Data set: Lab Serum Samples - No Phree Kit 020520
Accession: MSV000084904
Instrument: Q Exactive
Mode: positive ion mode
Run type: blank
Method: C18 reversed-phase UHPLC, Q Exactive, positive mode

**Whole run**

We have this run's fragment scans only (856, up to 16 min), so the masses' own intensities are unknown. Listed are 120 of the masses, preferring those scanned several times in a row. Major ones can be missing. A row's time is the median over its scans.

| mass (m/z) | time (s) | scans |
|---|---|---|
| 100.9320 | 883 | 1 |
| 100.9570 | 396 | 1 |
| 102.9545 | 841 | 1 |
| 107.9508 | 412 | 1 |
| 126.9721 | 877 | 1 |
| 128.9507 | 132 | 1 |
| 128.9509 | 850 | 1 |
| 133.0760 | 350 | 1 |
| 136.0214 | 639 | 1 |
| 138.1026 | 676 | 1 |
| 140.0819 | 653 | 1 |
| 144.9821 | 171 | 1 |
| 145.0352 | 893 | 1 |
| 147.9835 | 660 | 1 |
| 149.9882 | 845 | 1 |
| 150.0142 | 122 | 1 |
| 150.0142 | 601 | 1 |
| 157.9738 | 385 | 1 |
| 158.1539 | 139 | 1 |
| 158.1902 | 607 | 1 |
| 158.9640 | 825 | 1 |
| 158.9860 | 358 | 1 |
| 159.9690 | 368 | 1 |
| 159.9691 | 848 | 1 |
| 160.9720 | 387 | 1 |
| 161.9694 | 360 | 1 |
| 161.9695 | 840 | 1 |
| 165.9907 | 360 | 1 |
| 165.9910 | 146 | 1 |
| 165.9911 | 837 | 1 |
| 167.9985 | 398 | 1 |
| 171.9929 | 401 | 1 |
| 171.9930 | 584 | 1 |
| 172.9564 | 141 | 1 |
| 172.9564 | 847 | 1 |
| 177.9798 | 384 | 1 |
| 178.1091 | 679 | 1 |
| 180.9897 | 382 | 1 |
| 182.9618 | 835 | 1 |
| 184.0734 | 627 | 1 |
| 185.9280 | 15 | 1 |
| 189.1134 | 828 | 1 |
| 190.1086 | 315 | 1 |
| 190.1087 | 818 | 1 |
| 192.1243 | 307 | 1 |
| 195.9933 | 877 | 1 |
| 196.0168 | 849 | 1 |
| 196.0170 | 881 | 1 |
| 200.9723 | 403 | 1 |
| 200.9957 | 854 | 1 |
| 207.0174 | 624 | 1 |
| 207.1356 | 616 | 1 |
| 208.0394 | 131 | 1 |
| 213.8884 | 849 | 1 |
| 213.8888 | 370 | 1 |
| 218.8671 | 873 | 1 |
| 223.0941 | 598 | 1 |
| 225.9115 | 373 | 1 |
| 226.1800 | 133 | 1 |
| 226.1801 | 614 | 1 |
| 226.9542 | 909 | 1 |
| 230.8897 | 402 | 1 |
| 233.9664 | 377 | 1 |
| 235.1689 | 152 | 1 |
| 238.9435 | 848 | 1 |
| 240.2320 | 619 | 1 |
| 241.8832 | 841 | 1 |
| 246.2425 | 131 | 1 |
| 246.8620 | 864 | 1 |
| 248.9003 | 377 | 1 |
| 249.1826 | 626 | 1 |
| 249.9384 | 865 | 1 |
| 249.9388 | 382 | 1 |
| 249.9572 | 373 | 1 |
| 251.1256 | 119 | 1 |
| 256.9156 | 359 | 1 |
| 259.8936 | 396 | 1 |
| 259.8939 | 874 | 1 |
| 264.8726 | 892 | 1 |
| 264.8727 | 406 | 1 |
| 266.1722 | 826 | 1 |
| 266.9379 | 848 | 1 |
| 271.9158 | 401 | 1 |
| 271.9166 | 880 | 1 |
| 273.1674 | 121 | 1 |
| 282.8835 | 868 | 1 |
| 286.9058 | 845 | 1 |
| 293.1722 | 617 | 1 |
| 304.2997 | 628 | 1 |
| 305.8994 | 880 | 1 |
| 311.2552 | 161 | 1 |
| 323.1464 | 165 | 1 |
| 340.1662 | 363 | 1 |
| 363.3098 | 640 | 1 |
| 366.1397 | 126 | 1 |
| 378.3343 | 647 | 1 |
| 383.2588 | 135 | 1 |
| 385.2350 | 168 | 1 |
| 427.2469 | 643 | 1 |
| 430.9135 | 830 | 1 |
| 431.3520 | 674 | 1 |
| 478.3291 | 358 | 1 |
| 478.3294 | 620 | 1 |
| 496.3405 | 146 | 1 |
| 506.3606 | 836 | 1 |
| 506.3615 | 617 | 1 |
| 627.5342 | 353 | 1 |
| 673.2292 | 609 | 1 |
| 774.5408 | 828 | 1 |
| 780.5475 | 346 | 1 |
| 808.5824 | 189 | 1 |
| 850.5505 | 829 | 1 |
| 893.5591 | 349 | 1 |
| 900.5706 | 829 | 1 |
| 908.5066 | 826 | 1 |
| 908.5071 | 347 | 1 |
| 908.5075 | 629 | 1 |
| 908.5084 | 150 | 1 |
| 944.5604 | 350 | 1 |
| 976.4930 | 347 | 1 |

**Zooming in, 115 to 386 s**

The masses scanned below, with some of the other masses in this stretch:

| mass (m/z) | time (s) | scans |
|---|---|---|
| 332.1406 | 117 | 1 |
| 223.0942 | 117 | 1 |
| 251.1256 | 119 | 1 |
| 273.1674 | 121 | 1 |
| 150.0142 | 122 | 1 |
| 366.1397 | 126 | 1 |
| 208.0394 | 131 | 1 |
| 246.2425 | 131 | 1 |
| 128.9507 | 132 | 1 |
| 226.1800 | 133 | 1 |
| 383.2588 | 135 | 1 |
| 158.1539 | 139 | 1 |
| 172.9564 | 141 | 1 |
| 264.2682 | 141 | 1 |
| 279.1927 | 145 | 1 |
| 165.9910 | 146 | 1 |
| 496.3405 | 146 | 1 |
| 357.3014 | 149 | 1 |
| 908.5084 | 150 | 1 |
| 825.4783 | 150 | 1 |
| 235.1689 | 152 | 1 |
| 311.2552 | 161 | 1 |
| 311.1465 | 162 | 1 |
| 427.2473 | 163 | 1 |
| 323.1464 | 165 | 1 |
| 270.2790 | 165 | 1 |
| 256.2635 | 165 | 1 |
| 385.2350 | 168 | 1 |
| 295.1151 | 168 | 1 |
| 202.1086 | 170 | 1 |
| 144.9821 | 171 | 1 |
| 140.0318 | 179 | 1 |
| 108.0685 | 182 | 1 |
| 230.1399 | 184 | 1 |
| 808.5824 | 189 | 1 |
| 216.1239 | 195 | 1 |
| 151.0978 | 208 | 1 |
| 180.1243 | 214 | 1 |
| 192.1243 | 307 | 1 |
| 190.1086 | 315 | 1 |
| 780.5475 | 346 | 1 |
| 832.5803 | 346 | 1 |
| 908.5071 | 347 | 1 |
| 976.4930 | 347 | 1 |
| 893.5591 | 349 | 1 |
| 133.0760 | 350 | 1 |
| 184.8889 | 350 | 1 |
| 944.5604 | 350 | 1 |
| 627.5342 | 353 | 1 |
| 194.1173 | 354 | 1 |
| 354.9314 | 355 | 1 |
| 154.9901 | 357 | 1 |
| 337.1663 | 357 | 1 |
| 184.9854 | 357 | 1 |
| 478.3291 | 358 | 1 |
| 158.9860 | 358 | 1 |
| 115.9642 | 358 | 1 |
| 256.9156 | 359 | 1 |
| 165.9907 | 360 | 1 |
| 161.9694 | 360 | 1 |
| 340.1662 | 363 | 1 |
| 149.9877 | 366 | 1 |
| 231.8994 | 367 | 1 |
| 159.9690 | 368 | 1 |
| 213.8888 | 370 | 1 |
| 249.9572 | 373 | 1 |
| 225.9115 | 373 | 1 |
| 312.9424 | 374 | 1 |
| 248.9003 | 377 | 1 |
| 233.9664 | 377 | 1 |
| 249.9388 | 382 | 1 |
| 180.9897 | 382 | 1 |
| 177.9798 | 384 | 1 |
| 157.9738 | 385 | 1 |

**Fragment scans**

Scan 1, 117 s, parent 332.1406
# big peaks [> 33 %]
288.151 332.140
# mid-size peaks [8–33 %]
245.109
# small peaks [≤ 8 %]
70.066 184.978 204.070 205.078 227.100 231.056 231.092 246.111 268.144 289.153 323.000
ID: Likely formula C17H18FN3O3 ([M+H]+, ion C17H19FN3O3+).

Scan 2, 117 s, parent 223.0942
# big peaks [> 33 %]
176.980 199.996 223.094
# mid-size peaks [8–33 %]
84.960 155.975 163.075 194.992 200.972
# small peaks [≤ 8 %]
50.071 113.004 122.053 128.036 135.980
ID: Tentative composition C10H16NaO4+. Some main peaks are unassigned, so the spectrum may be mixed.

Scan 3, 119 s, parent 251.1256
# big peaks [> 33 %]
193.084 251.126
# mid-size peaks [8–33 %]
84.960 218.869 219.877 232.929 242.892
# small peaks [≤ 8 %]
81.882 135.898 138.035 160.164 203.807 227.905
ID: Tentative composition C12H20NaO4+. This scan alone may not settle the call.

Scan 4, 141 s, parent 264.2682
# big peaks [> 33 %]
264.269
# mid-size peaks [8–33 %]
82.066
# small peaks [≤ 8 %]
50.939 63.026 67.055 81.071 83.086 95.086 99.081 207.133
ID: The ion is C18H34N+. Confidence 0.94.
Annotated peaks: 67.055: C5H7+; 81.071: C6H9+; 82.066: C5H8N+; 83.086: C6H11+; 95.086: C7H11+; 264.269: C18H34N+ (precursor)

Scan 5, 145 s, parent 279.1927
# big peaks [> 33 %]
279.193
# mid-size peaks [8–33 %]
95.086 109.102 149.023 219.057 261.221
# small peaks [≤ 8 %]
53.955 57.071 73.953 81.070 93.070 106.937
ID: By mass alone: 109.102 C8H13+, 95.086 C7H11+, 81.070 C6H9+, 57.071 C4H9+.

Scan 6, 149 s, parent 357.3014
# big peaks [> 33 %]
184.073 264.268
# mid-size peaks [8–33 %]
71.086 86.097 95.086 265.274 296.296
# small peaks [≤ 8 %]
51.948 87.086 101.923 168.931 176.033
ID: By mass alone: 95.086 C7H11+, 86.097 C5H12N+, 71.086 C5H11+.

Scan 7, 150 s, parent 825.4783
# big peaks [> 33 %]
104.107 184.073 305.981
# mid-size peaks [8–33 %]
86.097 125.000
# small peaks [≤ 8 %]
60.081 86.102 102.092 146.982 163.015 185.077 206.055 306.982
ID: By mass alone: 104.107 C5H14NO+, 102.092 C5H12NO+, 86.097 C5H12N+.

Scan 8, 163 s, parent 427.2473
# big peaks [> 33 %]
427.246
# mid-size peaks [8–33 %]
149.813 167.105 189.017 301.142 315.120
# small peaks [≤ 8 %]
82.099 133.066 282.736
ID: Likely formula C24H36O5 ([M+Na]+, ion C24H36NaO5+). Confidence 0.95.
Annotated peaks: 133.066: C9H9O+; 167.105: C8H16NaO2+; 189.017: C8H6NaO4+; 301.142: C16H22NaO4+; 427.246: C24H36NaO5+ (precursor)
Candidates for C24H36O5 [M+Na]+, with the chance of each: 2-O-octanoyl 1-O-octyl benzene-1,2-dicarboxylate, CCCCCCCCOC(=O)c1ccccc1C(=O)OC(=O)CCCCCCC, p=7%; CCCCC(CC)COC(=O)c1ccccc1C(=O)OCC(CC)CCC(C)=O (in silico), p=4%; something else, p=89%

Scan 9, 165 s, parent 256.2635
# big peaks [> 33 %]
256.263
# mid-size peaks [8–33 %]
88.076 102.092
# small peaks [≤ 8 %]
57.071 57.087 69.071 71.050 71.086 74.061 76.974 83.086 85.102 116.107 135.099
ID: Neutral formula C16H33NO ([M+H]+); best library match Palmitamide, SMILES CCCCCCCCCCCCCCCC(N)=O. Branching and double-bond position are not determined by this spectrum.
Annotated peaks: 57.071: C4H9+; 69.071: C5H9+; 71.050: C4H7O+; 71.086: C5H11+; 74.061: C3H8NO+; 83.086: C6H11+; 85.102: C6H13+; 88.076: C4H10NO+; 102.092: C5H12NO+; 116.107: C6H14NO+; 256.263: C16H34NO+ (precursor)

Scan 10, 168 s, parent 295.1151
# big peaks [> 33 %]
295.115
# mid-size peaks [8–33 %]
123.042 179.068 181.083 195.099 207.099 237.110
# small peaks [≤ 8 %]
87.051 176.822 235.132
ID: The ion is C13H20NaO6+. Confidence 0.96.
Annotated peaks: 123.042: C5H8NaO2+; 179.068: C8H12NaO3+; 181.083: C8H14NaO3+; 207.099: C10H16NaO3+ (C3H4O3 lost); 237.110: C11H18NaO4+ (C2H2O2 lost); 295.115: C13H20NaO6+ (precursor)

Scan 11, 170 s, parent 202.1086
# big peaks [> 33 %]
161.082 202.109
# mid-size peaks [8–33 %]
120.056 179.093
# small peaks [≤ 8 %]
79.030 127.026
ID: The ion is C10H12N5+. This scan alone may not settle the call. Confidence 0.98.
Annotated peaks: 79.030: C4H3N2+; 120.056: C6H6N3+ (C4H6N2 lost); 161.082: C8H9N4+ (C2H3N lost); 202.109: C10H12N5+ (precursor)

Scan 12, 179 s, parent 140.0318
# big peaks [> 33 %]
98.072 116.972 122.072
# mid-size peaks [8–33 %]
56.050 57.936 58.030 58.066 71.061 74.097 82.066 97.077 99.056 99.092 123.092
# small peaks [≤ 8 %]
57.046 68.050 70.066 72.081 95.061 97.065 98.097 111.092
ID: By mass alone: 68.050 C4H6N+, 58.030 C2H4NO+, 56.050 C3H6N+.

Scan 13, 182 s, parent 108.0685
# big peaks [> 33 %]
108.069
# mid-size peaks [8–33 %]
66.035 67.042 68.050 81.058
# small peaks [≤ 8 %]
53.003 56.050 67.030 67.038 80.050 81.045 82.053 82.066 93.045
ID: Losses from the precursor: HCN to 81.058. By mass alone: 93.045 C5H5N2+, 81.045 C4H5N2+, 80.050 C5H6N+, 68.050 C4H6N+, 67.030 C3H3N2+, 66.035 C4H4N+.

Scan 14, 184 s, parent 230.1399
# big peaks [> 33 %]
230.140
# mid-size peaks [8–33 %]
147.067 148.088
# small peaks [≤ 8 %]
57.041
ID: Tentative composition C12H16N5+. Confidence 0.61.
Annotated peaks: 147.067: C7H7N4+ (C5H9N lost); 148.088: C8H10N3+ (C4H6N2 lost); 230.140: C12H16N5+ (precursor)

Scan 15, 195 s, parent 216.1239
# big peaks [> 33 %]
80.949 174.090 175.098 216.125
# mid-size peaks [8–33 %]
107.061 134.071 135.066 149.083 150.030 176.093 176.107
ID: By mass alone: 149.083 C7H9N4+, 134.071 C7H8N3+, 107.061 C6H7N2+.

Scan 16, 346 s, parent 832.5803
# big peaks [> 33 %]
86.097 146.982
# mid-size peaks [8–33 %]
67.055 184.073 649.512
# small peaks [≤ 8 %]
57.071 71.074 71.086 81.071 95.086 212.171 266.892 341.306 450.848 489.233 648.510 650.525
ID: Likely formula C46H84NO8P ([M+Na]+, ion C46H84NNaO8P+). Confidence 0.82.
Annotated peaks: 57.071: C4H9+; 67.055: C5H7+; 71.086: C5H11+; 81.071: C6H9+; 86.097: C5H12N+; 95.086: C7H11+; 146.982: C2H5NaO4P+; 341.306: C21H41O3+; 648.510: C37H72NNaO4P+

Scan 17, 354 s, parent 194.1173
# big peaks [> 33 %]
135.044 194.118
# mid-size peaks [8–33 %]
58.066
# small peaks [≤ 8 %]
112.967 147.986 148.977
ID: The ion is C11H16NO2+. This scan alone may not settle the call. Confidence 0.97.
Annotated peaks: 58.066: C3H8N+; 135.044: C8H7O2+ (C3H9N lost); 194.118: C11H16NO2+ (precursor)
Candidates for C11H16NO2 [M]+, with the chance of each: (4-carboxyphenyl)methyl-trimethylazanium, C[N+](C)(C)Cc1ccc(C(=O)O)cc1, p=47%; something else, p=53%

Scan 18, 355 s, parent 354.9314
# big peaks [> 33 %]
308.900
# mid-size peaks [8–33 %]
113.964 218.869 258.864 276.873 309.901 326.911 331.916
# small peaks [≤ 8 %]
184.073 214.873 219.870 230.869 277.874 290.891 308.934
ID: Reads as inorganic or metal-containing ion. Confidence 0.80.

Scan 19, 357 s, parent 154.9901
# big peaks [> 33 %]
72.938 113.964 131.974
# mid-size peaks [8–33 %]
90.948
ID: Reads as inorganic or metal-containing ion. Confidence 0.80.

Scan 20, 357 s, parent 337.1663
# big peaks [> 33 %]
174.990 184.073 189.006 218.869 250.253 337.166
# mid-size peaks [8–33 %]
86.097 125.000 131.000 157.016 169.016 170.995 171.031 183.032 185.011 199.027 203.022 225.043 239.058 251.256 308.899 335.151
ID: Reads as metal adduct ion. This scan alone may not settle the call. Confidence 0.86.

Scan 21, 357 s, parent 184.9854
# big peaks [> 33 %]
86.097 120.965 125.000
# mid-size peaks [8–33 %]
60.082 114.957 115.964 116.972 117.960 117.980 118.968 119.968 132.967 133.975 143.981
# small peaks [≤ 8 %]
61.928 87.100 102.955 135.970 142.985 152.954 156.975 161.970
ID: Reads as inorganic or metal-containing ion. Confidence 0.80.

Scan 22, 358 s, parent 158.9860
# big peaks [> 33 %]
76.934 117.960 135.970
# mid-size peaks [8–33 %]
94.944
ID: Reads as inorganic or metal-containing ion. Confidence 0.80.

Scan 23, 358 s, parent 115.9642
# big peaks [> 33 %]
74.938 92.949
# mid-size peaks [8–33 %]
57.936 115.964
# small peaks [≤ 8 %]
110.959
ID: Reads as inorganic or metal-containing ion. Confidence 0.65.

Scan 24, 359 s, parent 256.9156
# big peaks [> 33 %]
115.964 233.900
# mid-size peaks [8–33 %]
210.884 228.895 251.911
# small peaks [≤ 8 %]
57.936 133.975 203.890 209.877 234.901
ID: Reads as inorganic or metal-containing ion. Confidence 0.80.

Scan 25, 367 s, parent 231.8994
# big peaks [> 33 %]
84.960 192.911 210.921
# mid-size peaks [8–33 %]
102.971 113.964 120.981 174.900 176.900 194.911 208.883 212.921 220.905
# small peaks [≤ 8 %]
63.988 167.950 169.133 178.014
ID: Reads as inorganic or metal-containing ion. Confidence 0.80.

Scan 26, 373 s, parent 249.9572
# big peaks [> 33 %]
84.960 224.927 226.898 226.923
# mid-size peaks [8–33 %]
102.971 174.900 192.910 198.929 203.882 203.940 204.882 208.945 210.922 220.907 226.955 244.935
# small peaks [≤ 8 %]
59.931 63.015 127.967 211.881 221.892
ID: Reads as inorganic or metal-containing ion. Confidence 0.80.

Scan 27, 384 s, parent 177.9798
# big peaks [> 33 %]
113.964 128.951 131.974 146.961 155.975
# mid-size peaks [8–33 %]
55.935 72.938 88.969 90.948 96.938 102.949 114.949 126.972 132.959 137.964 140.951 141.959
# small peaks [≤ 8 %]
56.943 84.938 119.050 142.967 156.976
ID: Reads as inorganic or metal-containing ion. Confidence 0.80.

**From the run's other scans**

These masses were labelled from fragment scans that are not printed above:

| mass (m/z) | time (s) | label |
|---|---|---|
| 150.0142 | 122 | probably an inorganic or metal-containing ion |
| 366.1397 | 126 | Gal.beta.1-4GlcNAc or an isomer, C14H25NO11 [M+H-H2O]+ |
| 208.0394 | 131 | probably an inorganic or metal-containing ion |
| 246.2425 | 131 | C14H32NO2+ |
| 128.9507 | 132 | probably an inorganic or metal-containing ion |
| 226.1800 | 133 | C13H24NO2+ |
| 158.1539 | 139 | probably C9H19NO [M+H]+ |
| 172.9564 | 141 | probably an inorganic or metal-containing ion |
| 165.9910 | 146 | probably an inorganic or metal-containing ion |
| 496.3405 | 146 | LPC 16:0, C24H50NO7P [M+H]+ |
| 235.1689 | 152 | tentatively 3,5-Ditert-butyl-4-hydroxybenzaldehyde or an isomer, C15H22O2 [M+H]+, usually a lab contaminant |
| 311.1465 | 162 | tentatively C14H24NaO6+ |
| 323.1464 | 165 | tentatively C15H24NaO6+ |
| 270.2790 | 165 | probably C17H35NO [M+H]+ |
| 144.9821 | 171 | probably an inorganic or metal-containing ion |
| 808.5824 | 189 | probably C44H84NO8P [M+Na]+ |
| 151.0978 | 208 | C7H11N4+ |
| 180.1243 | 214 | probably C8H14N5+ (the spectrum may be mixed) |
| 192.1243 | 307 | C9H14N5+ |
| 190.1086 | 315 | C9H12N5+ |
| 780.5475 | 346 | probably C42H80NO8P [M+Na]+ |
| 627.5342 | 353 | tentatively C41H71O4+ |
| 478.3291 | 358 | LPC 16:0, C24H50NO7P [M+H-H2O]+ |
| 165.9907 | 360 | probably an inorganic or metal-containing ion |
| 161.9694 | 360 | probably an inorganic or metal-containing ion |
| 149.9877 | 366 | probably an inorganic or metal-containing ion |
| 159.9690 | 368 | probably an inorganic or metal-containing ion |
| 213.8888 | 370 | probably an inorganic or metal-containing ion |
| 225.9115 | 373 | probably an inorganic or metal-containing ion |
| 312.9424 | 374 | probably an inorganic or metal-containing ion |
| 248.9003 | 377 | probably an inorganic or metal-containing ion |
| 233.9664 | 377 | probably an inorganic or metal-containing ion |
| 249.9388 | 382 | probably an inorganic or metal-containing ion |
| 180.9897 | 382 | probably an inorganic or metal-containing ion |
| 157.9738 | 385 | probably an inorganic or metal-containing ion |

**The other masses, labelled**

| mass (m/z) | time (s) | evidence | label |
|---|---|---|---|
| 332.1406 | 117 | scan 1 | probably C17H18FN3O3 [M+H]+ |
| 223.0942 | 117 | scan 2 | tentatively C10H16NaO4+ (the spectrum may be mixed) |
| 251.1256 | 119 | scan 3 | tentatively C12H20NaO4+ |
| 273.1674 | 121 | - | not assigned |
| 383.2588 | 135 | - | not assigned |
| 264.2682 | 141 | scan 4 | C18H34N+ |
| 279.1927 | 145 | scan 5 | not assigned |
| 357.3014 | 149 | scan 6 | not assigned |
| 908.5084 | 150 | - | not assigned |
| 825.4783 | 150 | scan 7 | not assigned |
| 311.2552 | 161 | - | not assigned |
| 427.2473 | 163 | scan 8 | probably C24H36O5 [M+Na]+ |
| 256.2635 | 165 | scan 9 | putatively Palmitamide or an isomer, C16H33NO [M+H]+, usually a lab contaminant |
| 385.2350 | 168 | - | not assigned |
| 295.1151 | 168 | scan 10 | C13H20NaO6+ |
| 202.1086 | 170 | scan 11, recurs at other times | probably C10H12N5+ (perhaps background, or a peak's tail) |
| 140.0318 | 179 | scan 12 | not assigned |
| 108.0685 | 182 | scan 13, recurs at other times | not assigned (perhaps background, or a peak's tail) |
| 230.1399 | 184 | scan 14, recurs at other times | tentatively C12H16N5+ (perhaps background, or a peak's tail) |
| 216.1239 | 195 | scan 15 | not assigned |
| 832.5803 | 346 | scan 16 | probably C46H84NO8P [M+Na]+ |
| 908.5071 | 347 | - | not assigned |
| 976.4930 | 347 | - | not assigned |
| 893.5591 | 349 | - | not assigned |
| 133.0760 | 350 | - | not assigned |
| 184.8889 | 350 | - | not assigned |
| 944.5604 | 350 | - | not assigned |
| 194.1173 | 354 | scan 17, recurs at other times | probably C11H16NO2+ (perhaps background, or a peak's tail) |
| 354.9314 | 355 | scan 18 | probably an inorganic or metal-containing ion |
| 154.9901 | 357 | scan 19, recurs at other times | probably an inorganic or metal-containing ion (perhaps background, or a peak's tail) |
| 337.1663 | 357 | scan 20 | probably a metal adduct ion |
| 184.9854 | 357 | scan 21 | probably an inorganic or metal-containing ion |
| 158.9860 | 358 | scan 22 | probably an inorganic or metal-containing ion |
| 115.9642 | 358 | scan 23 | probably an inorganic or metal-containing ion |
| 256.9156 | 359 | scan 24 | probably an inorganic or metal-containing ion |
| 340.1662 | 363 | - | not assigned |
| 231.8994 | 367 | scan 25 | probably an inorganic or metal-containing ion |
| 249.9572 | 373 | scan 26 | probably an inorganic or metal-containing ion |
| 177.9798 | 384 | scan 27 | probably an inorganic or metal-containing ion |